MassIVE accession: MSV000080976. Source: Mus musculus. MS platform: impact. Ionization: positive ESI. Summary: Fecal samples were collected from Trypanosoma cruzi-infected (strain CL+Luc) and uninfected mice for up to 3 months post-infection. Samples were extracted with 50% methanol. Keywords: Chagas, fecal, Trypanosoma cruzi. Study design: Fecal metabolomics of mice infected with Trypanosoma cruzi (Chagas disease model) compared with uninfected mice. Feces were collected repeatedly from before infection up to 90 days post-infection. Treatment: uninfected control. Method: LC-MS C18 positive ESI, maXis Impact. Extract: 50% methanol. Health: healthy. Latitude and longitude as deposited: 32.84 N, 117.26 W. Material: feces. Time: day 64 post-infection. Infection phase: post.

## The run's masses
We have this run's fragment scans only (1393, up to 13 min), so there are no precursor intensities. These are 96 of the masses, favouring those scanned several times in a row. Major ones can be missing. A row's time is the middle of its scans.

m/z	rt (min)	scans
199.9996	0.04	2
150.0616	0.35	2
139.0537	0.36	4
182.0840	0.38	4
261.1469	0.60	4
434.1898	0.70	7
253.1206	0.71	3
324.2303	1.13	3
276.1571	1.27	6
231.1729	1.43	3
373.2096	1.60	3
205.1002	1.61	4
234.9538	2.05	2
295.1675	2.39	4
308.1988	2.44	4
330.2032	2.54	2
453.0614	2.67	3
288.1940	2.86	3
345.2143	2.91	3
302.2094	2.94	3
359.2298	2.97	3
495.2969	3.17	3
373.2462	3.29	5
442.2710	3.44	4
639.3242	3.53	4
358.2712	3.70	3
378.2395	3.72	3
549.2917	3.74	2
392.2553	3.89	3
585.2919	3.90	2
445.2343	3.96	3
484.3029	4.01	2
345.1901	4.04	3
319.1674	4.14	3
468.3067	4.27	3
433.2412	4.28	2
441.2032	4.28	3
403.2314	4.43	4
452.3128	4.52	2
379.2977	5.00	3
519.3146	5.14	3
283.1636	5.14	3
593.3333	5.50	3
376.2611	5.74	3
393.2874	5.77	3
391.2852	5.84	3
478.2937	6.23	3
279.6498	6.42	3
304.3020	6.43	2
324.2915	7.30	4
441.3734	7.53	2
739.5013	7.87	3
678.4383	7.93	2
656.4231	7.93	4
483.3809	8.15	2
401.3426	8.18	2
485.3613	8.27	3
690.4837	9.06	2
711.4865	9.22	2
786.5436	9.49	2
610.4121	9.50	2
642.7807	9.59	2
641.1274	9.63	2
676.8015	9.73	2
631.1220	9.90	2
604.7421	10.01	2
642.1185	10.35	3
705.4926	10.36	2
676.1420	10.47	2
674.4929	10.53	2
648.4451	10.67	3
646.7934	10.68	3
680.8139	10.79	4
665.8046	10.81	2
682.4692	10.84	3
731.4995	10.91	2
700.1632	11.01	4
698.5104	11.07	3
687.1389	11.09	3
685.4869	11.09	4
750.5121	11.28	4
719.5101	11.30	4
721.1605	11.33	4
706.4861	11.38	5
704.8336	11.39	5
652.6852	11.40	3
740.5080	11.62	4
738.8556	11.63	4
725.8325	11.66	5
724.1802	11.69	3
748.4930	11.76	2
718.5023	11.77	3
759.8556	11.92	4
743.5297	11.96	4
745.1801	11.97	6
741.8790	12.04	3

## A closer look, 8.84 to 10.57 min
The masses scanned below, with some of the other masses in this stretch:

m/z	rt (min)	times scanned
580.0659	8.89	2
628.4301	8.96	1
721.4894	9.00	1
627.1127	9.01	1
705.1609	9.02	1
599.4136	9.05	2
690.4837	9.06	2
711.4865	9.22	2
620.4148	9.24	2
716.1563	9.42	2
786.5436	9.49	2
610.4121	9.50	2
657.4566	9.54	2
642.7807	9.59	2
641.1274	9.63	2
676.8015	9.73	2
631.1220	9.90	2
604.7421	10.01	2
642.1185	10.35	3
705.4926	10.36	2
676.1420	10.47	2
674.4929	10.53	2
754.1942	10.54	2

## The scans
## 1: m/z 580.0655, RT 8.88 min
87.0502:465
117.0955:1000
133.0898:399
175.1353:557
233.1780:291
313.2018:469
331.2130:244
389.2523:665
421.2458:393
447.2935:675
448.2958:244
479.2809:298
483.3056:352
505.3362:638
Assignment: No annotation.

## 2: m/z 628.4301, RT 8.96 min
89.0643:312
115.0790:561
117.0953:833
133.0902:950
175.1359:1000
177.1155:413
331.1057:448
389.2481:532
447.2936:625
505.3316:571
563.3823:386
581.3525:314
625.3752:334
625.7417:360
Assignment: Reads as siloxane background ion. This scan alone may not settle the call. Confidence 0.93.

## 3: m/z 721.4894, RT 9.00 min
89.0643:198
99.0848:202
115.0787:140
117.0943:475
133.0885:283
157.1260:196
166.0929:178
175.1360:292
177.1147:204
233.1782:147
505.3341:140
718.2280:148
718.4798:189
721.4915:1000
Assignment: Tentative composition C39H70NaO10+. This spectrum alone may not be enough to confirm it. Some main peaks are unassigned, so the spectrum may be mixed.

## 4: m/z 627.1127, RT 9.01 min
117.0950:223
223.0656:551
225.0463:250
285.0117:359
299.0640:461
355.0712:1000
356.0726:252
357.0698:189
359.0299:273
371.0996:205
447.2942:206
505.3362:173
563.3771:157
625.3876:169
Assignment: Reads as siloxane background ion. Confidence 0.95.

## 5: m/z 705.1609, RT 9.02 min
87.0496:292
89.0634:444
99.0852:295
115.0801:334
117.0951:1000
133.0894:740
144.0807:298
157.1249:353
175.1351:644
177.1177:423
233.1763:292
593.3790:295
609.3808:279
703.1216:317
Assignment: No confident match or formula.

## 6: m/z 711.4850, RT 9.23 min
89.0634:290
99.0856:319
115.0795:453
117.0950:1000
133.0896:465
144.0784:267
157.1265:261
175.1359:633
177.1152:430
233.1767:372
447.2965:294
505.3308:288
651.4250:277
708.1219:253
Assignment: Unknown.

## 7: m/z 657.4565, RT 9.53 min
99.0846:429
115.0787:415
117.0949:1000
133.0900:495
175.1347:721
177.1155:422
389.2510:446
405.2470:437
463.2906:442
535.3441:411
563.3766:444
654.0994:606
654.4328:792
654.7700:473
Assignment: Tentative composition C34H66NaO10+. This spectrum alone may not be enough to confirm it. Some main peaks are unassigned, so the spectrum may be mixed.

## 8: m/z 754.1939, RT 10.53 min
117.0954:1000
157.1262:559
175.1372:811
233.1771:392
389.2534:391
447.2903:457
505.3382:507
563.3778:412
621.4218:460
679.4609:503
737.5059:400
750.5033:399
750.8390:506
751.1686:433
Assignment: Formula C33H40BrF2N7O4 ([M+K]+), rings plus double bonds: 16. No structure assigned.

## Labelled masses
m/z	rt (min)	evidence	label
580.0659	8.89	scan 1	unknown
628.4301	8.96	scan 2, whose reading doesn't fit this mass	unknown
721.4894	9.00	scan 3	tentatively C39H70NaO10+ (the spectrum may be mixed), in a PEG-type series, so probably a contaminant
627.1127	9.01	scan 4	probably a siloxane background ion
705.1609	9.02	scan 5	unknown
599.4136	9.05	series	probably an ethoxylated polymer, one of a series 44.026 Da apart in neutral mass
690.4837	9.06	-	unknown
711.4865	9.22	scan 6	unknown
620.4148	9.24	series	probably an ethoxylated polymer, one of a series 44.026 Da apart in neutral mass
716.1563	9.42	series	probably an ethoxylated polymer, one of a series 44.026 Da apart in neutral mass
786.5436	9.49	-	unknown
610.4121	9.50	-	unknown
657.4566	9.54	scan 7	tentatively C34H66NaO10+ (the spectrum may be mixed), in a PEG-type series, so probably a contaminant
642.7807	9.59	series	probably an ethoxylated polymer, one of a series 44.026 Da apart in neutral mass
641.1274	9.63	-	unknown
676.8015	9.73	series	probably an ethoxylated polymer, one of a series 44.026 Da apart in neutral mass
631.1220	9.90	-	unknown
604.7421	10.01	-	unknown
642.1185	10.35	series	probably an ethoxylated polymer, one of a series 44.026 Da apart in neutral mass
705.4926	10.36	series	probably an ethoxylated polymer, one of a series 44.026 Da apart in neutral mass
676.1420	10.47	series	probably an ethoxylated polymer, one of a series 44.026 Da apart in neutral mass
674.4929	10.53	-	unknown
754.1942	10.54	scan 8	probably C33H40BrF2N7O4 [M+K]+